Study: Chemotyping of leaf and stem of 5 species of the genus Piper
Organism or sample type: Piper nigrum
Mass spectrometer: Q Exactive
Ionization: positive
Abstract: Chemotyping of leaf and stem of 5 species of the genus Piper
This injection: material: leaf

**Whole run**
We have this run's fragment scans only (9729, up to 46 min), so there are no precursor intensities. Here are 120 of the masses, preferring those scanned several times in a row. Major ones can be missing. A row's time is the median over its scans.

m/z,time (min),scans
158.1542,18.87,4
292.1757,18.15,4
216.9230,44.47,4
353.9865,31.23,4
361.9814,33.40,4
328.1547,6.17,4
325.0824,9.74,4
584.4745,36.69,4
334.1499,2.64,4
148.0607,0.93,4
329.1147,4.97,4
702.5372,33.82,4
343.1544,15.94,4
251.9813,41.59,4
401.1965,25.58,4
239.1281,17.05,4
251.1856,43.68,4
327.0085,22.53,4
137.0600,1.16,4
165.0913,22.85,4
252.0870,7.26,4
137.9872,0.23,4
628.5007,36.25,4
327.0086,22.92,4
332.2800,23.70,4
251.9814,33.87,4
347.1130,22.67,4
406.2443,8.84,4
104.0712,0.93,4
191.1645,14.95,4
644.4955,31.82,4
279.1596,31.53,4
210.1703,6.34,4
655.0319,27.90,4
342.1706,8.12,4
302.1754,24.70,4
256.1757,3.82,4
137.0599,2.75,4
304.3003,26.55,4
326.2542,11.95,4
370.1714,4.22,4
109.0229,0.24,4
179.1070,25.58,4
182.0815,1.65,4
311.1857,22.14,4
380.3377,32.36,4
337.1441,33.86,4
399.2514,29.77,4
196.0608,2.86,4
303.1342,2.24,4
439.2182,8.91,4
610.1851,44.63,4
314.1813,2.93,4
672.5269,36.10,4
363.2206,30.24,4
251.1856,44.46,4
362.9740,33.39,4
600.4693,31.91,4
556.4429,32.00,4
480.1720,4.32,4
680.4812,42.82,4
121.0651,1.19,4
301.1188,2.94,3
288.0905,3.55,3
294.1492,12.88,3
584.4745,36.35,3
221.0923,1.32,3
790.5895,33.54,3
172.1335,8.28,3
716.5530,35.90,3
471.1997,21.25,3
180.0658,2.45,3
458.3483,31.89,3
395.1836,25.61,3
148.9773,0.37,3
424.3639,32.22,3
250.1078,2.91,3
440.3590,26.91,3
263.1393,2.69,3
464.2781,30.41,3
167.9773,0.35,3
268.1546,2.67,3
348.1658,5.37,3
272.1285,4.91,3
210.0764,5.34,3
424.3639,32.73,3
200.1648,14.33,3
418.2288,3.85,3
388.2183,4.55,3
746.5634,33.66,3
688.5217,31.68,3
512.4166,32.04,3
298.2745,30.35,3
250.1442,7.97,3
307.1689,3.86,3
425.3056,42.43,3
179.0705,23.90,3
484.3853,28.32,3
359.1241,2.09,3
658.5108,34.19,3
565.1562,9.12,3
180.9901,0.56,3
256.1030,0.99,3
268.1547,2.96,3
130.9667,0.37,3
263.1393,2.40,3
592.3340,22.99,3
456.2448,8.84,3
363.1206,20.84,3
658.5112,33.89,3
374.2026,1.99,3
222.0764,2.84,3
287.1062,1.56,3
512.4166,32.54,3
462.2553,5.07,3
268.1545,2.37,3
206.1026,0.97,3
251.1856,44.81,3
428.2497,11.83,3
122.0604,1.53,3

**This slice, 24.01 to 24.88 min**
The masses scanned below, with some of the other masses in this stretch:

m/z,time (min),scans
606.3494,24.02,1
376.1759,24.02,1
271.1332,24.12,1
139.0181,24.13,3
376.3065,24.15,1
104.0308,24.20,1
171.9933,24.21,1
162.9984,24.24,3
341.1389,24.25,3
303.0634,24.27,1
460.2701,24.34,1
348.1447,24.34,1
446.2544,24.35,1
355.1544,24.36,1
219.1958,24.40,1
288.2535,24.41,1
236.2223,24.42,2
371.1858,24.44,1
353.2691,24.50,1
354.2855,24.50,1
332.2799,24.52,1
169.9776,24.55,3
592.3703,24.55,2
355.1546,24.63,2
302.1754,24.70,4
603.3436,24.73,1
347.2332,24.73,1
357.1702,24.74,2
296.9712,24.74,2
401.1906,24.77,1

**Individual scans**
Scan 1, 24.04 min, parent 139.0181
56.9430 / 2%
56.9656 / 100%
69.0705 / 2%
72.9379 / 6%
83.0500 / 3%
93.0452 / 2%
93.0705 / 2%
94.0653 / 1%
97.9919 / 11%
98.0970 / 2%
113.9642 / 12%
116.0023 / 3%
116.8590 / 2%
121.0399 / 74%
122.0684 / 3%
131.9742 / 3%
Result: Reads as calcium adduct ion (CaC4H7N2O+).

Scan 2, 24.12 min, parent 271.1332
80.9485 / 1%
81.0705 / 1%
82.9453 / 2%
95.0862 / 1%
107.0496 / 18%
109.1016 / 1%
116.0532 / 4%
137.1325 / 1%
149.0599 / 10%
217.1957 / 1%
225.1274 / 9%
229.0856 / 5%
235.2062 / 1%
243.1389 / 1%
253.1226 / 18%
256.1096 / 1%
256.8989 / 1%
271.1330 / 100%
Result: Composition C17H19O3+; not identified further.
Peak assignments: m/z 271.1330 C17H19O3+ precursor; m/z 253.1226 C17H17O2+; m/z 243.1389 C16H19O2+; m/z 229.0856 C14H13O3+; m/z 225.1274 C16H17O+; m/z 149.0599 C9H9O2+; m/z 109.1016 C8H13+; m/z 107.0496 C7H7O+; m/z 95.0862 C7H11+; m/z 81.0705 C6H9+

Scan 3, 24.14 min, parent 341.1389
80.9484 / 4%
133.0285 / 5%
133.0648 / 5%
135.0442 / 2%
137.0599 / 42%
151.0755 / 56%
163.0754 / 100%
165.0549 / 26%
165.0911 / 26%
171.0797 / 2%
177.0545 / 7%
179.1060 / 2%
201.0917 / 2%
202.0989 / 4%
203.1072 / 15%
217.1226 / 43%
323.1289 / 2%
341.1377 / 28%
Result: Composition C20H21O5+; not identified further.
Peak assignments: m/z 341.1377 C20H21O5+ precursor; m/z 217.1226 C14H17O2+; m/z 203.1072 C13H15O2+; m/z 177.0545 C10H9O3+; m/z 165.0911 C10H13O2+; m/z 165.0549 C9H9O3+; m/z 163.0754 C10H11O2+; m/z 151.0755 C9H11O2+; m/z 137.0599 C8H9O2+; m/z 133.0648 C9H9O+; m/z 133.0285 C8H5O2+

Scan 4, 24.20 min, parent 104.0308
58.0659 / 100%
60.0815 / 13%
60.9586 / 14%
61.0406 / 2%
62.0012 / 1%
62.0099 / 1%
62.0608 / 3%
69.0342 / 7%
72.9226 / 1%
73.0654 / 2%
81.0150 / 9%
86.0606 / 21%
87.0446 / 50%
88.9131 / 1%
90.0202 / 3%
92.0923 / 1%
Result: Unknown.

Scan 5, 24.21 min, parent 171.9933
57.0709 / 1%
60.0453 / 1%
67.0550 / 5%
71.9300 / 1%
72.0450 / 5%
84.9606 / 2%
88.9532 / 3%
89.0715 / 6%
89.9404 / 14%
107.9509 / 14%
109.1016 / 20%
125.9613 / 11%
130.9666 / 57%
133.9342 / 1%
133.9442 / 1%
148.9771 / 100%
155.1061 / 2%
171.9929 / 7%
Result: Reads as inorganic or metal-containing ion.

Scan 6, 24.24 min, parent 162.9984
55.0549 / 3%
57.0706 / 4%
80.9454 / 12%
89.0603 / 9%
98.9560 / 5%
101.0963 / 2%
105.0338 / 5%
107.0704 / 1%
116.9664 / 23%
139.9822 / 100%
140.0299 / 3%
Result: Reads as inorganic or metal-containing ion.

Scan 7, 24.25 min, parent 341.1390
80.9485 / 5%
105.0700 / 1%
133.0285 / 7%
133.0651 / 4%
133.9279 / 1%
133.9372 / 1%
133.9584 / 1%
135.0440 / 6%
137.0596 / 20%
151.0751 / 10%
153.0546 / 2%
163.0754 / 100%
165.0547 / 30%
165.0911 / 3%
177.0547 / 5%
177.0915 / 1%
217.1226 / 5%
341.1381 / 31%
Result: Composition C20H21O5+; not identified further.
Peak assignments: m/z 341.1381 C20H21O5+ precursor; m/z 217.1226 C14H17O2+; m/z 177.0547 C10H9O3+; m/z 165.0547 C9H9O3+; m/z 163.0754 C10H11O2+; m/z 151.0751 C9H11O2+; m/z 137.0596 C8H9O2+; m/z 135.0440 C8H7O2+; m/z 133.0285 C8H5O2+

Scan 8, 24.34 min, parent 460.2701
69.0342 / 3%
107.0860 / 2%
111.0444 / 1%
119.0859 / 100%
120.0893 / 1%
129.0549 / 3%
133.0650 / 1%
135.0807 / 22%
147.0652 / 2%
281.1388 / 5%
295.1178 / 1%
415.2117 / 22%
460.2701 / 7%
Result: Precursor ion composition C26H38NO6+; no structure assigned.
Peak assignments: m/z 460.2701 C26H38NO6+ precursor; m/z 415.2117 C24H31O6+; m/z 281.1388 C15H21O5+; m/z 135.0807 C9H11O+; m/z 119.0859 C9H11+

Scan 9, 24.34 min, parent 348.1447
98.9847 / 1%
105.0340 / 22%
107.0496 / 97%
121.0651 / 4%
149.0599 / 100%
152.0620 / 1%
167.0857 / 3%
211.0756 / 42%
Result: Composition C18H22NO6+; not identified further.
Peak assignments: m/z 211.0756 C14H11O2+; m/z 149.0599 C9H9O2+; m/z 121.0651 C8H9O+; m/z 107.0496 C7H7O+; m/z 105.0340 C7H5O+

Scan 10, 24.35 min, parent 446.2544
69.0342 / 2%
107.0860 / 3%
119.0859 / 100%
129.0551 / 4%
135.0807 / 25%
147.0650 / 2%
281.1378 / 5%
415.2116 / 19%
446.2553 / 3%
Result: Likely formula C25H32O6 ([M+NH4]+, ion C25H36NO6+).
Peak assignments: m/z 446.2553 C25H36NO6+ precursor; m/z 415.2116 C24H31O6+; m/z 135.0807 C9H11O+; m/z 119.0859 C9H11+
Possible structures for C25H32O6 [M+NH4]+ (probability): Cc1ccc(C2OC(C(O)CO)C3OC(c4ccc(C)c(C)c4)OC(C)C3O2)cc1C (13%); Cc1ccc(C2OC3COC(c4ccc(C(C)C)cc4)OC3C(C(O)CO)O2)cc1C (9%); Cc1ccc(C2OCC3OC(c4ccc(C(C)C)cc4)OC(C(O)CO)C3O2)cc1C (5%); something else (73%)

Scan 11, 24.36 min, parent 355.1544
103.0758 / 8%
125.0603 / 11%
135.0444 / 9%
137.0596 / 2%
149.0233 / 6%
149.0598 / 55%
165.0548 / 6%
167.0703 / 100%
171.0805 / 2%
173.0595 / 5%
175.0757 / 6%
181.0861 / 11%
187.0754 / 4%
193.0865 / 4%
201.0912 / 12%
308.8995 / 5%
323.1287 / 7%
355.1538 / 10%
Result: Composition C21H23O5+; not identified further.
Peak assignments: m/z 355.1538 C21H23O5+ precursor; m/z 323.1287 C20H19O4+; m/z 201.0912 C13H13O2+; m/z 193.0865 C11H13O3+; m/z 187.0754 C12H11O2+; m/z 181.0861 C10H13O3+; m/z 175.0757 C11H11O2+; m/z 173.0595 C11H9O2+; m/z 167.0703 C9H11O3+; m/z 165.0548 C9H9O3+; m/z 149.0598 C9H9O2+; m/z 149.0233 C8H5O3+; m/z 135.0444 C8H7O2+; m/z 125.0603 C7H9O2+; m/z 103.0758 C5H11O2+

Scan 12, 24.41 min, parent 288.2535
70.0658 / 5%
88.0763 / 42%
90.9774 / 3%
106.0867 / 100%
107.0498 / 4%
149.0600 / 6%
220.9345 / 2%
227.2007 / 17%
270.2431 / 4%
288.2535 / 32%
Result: [M+H]+ of Lauryl diethanolamide (C16H33NO3); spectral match. C(CCCCCCCCCC)C(=O)N(CCO)CCO Chain isomers are possible.
Peak assignments: m/z 288.2535 C16H34NO3+ precursor; m/z 270.2431 C16H32NO2+; m/z 227.2007 C14H27O2+; m/z 106.0867 C4H12NO2+; m/z 88.0763 C4H10NO+; m/z 70.0658 C4H8N+

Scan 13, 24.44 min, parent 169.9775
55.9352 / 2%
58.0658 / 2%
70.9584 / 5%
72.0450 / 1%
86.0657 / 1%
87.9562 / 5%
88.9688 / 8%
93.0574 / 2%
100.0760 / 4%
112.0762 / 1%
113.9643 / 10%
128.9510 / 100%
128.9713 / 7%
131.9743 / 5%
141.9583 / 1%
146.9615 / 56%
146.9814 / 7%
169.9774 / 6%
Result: Reads as inorganic or metal-containing ion.

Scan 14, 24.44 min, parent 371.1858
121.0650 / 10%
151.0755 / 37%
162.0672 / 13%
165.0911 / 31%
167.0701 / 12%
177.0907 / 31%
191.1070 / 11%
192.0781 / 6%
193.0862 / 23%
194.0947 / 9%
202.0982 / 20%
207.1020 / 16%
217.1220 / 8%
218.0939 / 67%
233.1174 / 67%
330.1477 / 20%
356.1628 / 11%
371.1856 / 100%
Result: Composition C22H27O5+; not identified further.
Peak assignments: m/z 371.1856 C22H27O5+ precursor; m/z 356.1628 C21H24O5+•; m/z 330.1477 C19H22O5+•; m/z 233.1174 C14H17O3+; m/z 218.0939 C13H14O3+•; m/z 217.1220 C14H17O2+; m/z 207.1020 C12H15O3+; m/z 194.0947 C11H14O3+•; m/z 193.0862 C11H13O3+; m/z 191.1070 C12H15O2+; m/z 177.0907 C11H13O2+; m/z 167.0701 C9H11O3+; m/z 165.0911 C10H13O2+; m/z 162.0672 C10H10O2+•; m/z 151.0755 C9H11O2+; m/z 121.0650 C8H9O+
Possible structures for C22H26O5 [M+H]+ (probability): C=CCc1cc2c(c(OC)c1OC)OC(c1ccc(OC)c(OC)c1)C2C (16%); something else (84%)

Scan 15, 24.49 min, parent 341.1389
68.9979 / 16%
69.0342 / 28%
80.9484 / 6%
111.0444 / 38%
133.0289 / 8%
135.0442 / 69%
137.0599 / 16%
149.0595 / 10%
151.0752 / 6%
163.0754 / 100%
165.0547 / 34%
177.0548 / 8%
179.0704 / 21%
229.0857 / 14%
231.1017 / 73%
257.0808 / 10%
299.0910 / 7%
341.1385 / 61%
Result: Composition C20H21O5+; not identified further.
Peak assignments: m/z 341.1385 C20H21O5+ precursor; m/z 257.0808 C15H13O4+; m/z 231.1017 C14H15O3+; m/z 229.0857 C14H13O3+; m/z 179.0704 C10H11O3+; m/z 177.0548 C10H9O3+; m/z 165.0547 C9H9O3+; m/z 163.0754 C10H11O2+; m/z 151.0752 C9H11O2+; m/z 149.0595 C9H9O2+; m/z 137.0599 C8H9O2+; m/z 135.0442 C8H7O2+; m/z 133.0289 C8H5O2+; m/z 111.0444 C6H7O2+; m/z 69.0342 C4H5O+; m/z 68.9979 C3HO2+

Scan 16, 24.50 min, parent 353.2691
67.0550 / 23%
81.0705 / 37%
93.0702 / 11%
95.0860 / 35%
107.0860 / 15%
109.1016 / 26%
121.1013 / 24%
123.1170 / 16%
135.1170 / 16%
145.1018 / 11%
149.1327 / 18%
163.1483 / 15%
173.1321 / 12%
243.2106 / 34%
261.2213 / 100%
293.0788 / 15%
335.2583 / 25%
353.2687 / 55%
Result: Composition C21H37O4+; not identified further. Class: Fatty Acyls.
Peak assignments: m/z 353.2687 C21H37O4+ precursor; m/z 335.2583 C21H35O3+; m/z 261.2213 C18H29O+; m/z 243.2106 C18H27+; m/z 173.1321 C13H17+; m/z 163.1483 C12H19+; m/z 149.1327 C11H17+; m/z 145.1018 C11H13+; m/z 135.1170 C10H15+; m/z 123.1170 C9H15+; m/z 121.1013 C9H13+; m/z 109.1016 C8H13+; m/z 107.0860 C8H11+; m/z 95.0860 C7H11+; m/z 93.0702 C7H9+; m/z 81.0705 C6H9+; m/z 67.0550 C5H7+

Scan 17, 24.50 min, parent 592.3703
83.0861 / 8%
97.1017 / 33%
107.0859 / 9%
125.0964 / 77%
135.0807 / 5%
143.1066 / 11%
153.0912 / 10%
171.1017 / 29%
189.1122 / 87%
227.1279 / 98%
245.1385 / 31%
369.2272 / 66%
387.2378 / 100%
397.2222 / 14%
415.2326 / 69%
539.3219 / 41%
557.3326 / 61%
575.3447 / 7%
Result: Likely formula C29H50O11 ([M+NH4]+, ion C29H54NO11+).
Peak assignments: m/z 575.3447 C29H51O11+; m/z 557.3326 C29H49O10+; m/z 539.3219 C29H47O9+; m/z 415.2326 C21H35O8+; m/z 387.2378 C20H35O7+; m/z 369.2272 C20H33O6+; m/z 245.1385 C12H21O5+; m/z 227.1279 C12H19O4+; m/z 189.1122 C9H17O4+; m/z 171.1017 C9H15O3+; m/z 153.0912 C9H13O2+; m/z 143.1066 C8H15O2+; m/z 135.0807 C9H11O+; m/z 125.0964 C8H13O+; m/z 107.0859 C8H11+; m/z 97.1017 C7H13+; m/z 83.0861 C6H11+

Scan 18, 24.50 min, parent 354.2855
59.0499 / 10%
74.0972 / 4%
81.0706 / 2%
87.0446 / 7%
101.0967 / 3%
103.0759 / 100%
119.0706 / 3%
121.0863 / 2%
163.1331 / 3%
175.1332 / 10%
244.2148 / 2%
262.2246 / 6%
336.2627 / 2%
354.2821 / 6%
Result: Likely formula C17H36O6 ([M+NH4]+, ion C17H40NO6+).
Peak assignments: m/z 354.2821 C17H40NO6+ precursor; m/z 175.1332 C9H19O3+; m/z 103.0759 C5H11O2+; m/z 87.0446 C4H7O2+; m/z 59.0499 C3H7O+
Possible structures for C17H36O6 [M+NH4]+ (probability): CCCCOCCOCCOCOCCOCCOCCCC (42%); something else (58%)

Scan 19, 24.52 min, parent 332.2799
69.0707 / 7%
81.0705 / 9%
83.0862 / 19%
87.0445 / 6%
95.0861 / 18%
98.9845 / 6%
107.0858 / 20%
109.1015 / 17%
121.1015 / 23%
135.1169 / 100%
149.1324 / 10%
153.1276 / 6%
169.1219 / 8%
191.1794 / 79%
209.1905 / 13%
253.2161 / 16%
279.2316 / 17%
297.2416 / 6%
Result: Likely formula C18H34O4 ([M+NH4]+, ion C18H38NO4+).
Peak assignments: m/z 279.2316 C18H31O2+; m/z 253.2161 C16H29O2+; m/z 169.1219 C10H17O2+; m/z 153.1276 C10H17O+; m/z 149.1324 C11H17+; m/z 135.1169 C10H15+; m/z 121.1015 C9H13+; m/z 109.1015 C8H13+; m/z 107.0858 C8H11+; m/z 95.0861 C7H11+; m/z 87.0445 C4H7O2+; m/z 83.0862 C6H11+; m/z 81.0705 C6H9+; m/z 69.0707 C5H9+
Possible structures for C18H34O4 [M+NH4]+ (probability): CC(C)CC(C)(C#CC(C)(CC(C)C)OCCO)OCCO (29%); something else (71%)

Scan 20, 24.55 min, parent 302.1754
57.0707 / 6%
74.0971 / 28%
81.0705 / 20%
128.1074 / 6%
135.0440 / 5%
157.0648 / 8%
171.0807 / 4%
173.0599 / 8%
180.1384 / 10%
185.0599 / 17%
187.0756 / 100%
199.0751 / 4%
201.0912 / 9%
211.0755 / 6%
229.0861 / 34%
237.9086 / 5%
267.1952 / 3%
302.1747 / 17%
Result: Likely formula C18H23NO3 ([M+H]+, ion C18H24NO3+).
Peak assignments: m/z 302.1747 C18H24NO3+ precursor; m/z 229.0861 C14H13O3+; m/z 201.0912 C13H13O2+; m/z 187.0756 C12H11O2+; m/z 185.0599 C12H9O2+; m/z 180.1384 C11H18NO+; m/z 173.0599 C11H9O2+; m/z 157.0648 C11H9O+; m/z 135.0440 C8H7O2+; m/z 128.1074 C7H14NO+; m/z 81.0705 C6H9+; m/z 74.0971 C4H12N+; m/z 57.0707 C4H9+

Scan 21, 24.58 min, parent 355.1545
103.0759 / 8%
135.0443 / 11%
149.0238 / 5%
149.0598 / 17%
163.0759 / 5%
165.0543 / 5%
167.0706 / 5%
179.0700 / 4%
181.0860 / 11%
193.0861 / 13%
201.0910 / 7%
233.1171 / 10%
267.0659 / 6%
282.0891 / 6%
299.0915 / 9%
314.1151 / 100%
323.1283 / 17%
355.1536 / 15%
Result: Composition C21H23O5+; not identified further.
Peak assignments: m/z 355.1536 C21H23O5+ precursor; m/z 323.1283 C20H19O4+; m/z 314.1151 C18H18O5+•; m/z 299.0915 C17H15O5+; m/z 267.0659 C16H11O4+; m/z 233.1171 C14H17O3+; m/z 201.0910 C13H13O2+; m/z 193.0861 C11H13O3+; m/z 181.0860 C10H13O3+; m/z 167.0706 C9H11O3+; m/z 165.0543 C9H9O3+; m/z 163.0759 C10H11O2+; m/z 149.0598 C9H9O2+; m/z 149.0238 C8H5O3+; m/z 135.0443 C8H7O2+; m/z 103.0759 C5H11O2+

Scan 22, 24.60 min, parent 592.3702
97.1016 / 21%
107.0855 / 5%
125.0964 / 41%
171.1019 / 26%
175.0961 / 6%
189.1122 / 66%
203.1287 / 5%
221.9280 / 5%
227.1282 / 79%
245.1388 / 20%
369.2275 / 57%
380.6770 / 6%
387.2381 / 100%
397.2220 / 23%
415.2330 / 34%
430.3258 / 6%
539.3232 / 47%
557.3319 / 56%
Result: Likely formula C29H50O11 ([M+NH4]+, ion C29H54NO11+).
Peak assignments: m/z 557.3319 C29H49O10+; m/z 539.3232 C29H47O9+; m/z 415.2330 C21H35O8+; m/z 387.2381 C20H35O7+; m/z 369.2275 C20H33O6+; m/z 245.1388 C12H21O5+; m/z 227.1282 C12H19O4+; m/z 203.1287 C10H19O4+; m/z 189.1122 C9H17O4+; m/z 175.0961 C8H15O4+; m/z 171.1019 C9H15O3+; m/z 125.0964 C8H13O+; m/z 107.0855 C8H11+; m/z 97.1016 C7H13+

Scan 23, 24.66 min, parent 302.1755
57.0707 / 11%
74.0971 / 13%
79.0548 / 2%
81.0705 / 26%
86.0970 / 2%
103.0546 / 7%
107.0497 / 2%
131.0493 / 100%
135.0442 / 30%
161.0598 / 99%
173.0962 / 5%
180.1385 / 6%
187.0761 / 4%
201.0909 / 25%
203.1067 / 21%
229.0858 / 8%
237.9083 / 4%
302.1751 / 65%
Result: Likely formula C18H23NO3 ([M+H]+, ion C18H24NO3+). Class: Benzodioxoles.
Peak assignments: m/z 302.1751 C18H24NO3+ precursor; m/z 229.0858 C14H13O3+; m/z 203.1067 C13H15O2+; m/z 201.0909 C13H13O2+; m/z 187.0761 C12H11O2+; m/z 180.1385 C11H18NO+; m/z 173.0962 C12H13O+; m/z 161.0598 C10H9O2+; m/z 135.0442 C8H7O2+; m/z 131.0493 C9H7O+; m/z 103.0546 C8H7+; m/z 81.0705 C6H9+; m/z 74.0971 C4H12N+; m/z 57.0707 C4H9+

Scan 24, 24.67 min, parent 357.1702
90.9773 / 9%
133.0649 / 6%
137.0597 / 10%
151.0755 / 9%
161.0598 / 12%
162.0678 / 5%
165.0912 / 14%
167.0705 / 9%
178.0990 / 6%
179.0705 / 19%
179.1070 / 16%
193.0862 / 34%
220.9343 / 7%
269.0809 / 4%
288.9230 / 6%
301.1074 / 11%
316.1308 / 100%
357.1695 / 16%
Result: Composition C21H25O5+; not identified further.
Peak assignments: m/z 357.1695 C21H25O5+ precursor; m/z 316.1308 C18H20O5+•; m/z 301.1074 C17H17O5+; m/z 269.0809 C16H13O4+; m/z 193.0862 C11H13O3+; m/z 179.1070 C11H15O2+; m/z 179.0705 C10H11O3+; m/z 167.0705 C9H11O3+; m/z 165.0912 C10H13O2+; m/z 161.0598 C10H9O2+; m/z 151.0755 C9H11O2+; m/z 137.0597 C8H9O2+; m/z 133.0649 C9H9O+

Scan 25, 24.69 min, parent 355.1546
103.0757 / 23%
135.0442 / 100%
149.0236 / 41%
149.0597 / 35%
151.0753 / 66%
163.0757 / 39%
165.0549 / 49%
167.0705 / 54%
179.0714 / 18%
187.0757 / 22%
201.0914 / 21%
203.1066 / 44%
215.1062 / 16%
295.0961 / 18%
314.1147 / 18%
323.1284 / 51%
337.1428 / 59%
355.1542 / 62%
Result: Composition C21H23O5+; not identified further.
Peak assignments: m/z 355.1542 C21H23O5+ precursor; m/z 323.1284 C20H19O4+; m/z 314.1147 C18H18O5+•; m/z 295.0961 C18H15O4+; m/z 215.1062 C14H15O2+; m/z 203.1066 C13H15O2+; m/z 201.0914 C13H13O2+; m/z 187.0757 C12H11O2+; m/z 179.0714 C10H11O3+; m/z 167.0705 C9H11O3+; m/z 165.0549 C9H9O3+; m/z 163.0757 C10H11O2+; m/z 151.0753 C9H11O2+; m/z 149.0597 C9H9O2+; m/z 149.0236 C8H5O3+; m/z 135.0442 C8H7O2+; m/z 103.0757 C5H11O2+

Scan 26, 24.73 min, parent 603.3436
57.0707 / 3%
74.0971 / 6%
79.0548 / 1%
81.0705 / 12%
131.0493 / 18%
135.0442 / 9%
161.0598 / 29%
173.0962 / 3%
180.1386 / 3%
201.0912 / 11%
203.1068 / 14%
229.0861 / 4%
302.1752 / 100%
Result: Comes out with scan 20, and together they fit one molecule, C18H23NO3, as [M+H]+ there and [2M+H]+ here. The ion is then C36H47N2O6+.
Peak assignments: m/z 302.1752 C18H24NO3+; m/z 203.1068 C13H15O2+; m/z 201.0912 C13H13O2+; m/z 161.0598 C10H9O2+; m/z 135.0442 C8H7O2+; m/z 131.0493 C9H7O+; m/z 81.0705 C6H9+; m/z 74.0971 C4H12N+

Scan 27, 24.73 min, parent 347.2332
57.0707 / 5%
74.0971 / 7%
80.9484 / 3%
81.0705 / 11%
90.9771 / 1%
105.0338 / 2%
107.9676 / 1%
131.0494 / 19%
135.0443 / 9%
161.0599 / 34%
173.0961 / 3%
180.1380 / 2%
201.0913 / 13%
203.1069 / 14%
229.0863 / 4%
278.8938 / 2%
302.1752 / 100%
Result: Precursor loses C2H7N to 302.1752. Formula candidates: C20H31N2O3+ 0.89. If right, neutral C20H30N2O3, [M+H]+. If C20H31N2O3+: fragment formulas: 302.1752 C18H24NO3+, 203.1069 C13H15O2+, 201.0913 C13H13O2+, 161.0599 C10H9O2+, 135.0443 C8H7O2+, 131.0494 C9H7O+, 81.0705 C6H9+, 74.0971 C4H12N+, 57.0707 C4H9+.

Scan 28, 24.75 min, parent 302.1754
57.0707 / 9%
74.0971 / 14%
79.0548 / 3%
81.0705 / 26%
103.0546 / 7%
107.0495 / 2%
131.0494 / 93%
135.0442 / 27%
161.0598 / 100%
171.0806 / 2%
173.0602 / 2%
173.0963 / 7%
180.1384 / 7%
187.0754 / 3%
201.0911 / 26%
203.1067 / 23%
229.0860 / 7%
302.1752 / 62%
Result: Composition C18H24NO3+; not identified further. Class: Benzodioxoles.
Peak assignments: m/z 302.1752 C18H24NO3+ precursor; m/z 229.0860 C14H13O3+; m/z 203.1067 C13H15O2+; m/z 201.0911 C13H13O2+; m/z 180.1384 C11H18NO+; m/z 173.0963 C12H13O+; m/z 161.0598 C10H9O2+; m/z 135.0442 C8H7O2+; m/z 131.0494 C9H7O+; m/z 103.0546 C8H7+; m/z 81.0705 C6H9+; m/z 74.0971 C4H12N+; m/z 57.0707 C4H9+

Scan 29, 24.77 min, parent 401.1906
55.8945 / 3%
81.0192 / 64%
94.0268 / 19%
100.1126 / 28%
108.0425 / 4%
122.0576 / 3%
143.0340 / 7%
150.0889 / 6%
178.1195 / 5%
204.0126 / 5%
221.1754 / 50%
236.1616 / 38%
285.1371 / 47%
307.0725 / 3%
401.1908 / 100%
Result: Low-mass fragments fit 143.0340 C6H7O4+, 100.1126 C6H14N+.

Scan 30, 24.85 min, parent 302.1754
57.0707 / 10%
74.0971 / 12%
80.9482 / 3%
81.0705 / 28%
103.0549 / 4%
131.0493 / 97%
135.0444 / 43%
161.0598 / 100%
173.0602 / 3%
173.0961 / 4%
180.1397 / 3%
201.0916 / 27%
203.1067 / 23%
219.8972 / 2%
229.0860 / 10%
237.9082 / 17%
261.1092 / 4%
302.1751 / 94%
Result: Likely formula C18H23NO3 ([M+H]+, ion C18H24NO3+).
Peak assignments: m/z 302.1751 C18H24NO3+ precursor; m/z 229.0860 C14H13O3+; m/z 203.1067 C13H15O2+; m/z 201.0916 C13H13O2+; m/z 161.0598 C10H9O2+; m/z 135.0444 C8H7O2+; m/z 131.0493 C9H7O+; m/z 81.0705 C6H9+; m/z 74.0971 C4H12N+; m/z 57.0707 C4H9+

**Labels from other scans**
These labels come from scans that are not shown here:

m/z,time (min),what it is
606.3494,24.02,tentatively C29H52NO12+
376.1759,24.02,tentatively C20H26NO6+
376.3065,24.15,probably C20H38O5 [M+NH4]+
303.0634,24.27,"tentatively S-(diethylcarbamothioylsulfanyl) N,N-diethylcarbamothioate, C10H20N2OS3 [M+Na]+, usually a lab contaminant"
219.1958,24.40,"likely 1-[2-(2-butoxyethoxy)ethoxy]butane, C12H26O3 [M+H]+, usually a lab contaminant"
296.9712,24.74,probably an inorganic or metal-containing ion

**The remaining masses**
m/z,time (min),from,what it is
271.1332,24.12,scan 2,C17H19O3+
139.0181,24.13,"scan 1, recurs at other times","probably a calcium adduct ion (perhaps background, or a peak's tail)"
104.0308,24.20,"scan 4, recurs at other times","unknown (perhaps background, or a peak's tail)"
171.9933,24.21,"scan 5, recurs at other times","probably an inorganic or metal-containing ion (perhaps background, or a peak's tail)"
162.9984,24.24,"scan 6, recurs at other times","probably an inorganic or metal-containing ion (perhaps background, or a peak's tail)"
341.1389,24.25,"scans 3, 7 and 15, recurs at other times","C20H21O5+ (perhaps background, or a peak's tail)"
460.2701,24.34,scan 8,C26H38NO6+
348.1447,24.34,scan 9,C18H22NO6+
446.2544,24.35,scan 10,probably C25H32O6 [M+NH4]+
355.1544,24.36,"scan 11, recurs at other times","C21H23O5+ (perhaps background, or a peak's tail)"
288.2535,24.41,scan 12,"putatively Lauryl diethanolamide or an isomer, C16H33NO3 [M+H]+, usually a lab contaminant"
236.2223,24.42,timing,"probably [M+NH4]+ of the molecule that gives 219.1958 (likely 1-[2-(2-butoxyethoxy)ethoxy]butane), usually a lab contaminant"
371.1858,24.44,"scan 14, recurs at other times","C22H27O5+ (perhaps background, or a peak's tail)"
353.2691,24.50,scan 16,C21H37O4+
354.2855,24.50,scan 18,probably C17H36O6 [M+NH4]+
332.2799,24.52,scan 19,probably C18H34O4 [M+NH4]+
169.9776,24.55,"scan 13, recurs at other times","probably an inorganic or metal-containing ion (perhaps background, or a peak's tail)"
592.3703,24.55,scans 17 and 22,probably C29H50O11 [M+NH4]+
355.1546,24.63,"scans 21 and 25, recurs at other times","C21H23O5+ (perhaps background, or a peak's tail)"
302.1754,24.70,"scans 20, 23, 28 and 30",probably C18H23NO3 [M+H]+
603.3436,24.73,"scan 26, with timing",probably [2M+H]+ of the molecule that gives 302.1754 (C18H23NO3)
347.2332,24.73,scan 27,unknown
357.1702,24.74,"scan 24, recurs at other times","C21H25O5+ (perhaps background, or a peak's tail)"
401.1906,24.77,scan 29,unknown

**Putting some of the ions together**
- At 24.40 min, 2 masses probably come from one molecule, likely 1-[2-(2-butoxyethoxy)ethoxy]butane (C12H26O3), usually a lab contaminant: 219.1958 [M+H]+ and 236.2223 [M+NH4]+.
- At 24.70 min, 2 masses probably come from one molecule, C18H23NO3: 302.1754 [M+H]+ and 603.3436 [2M+H]+.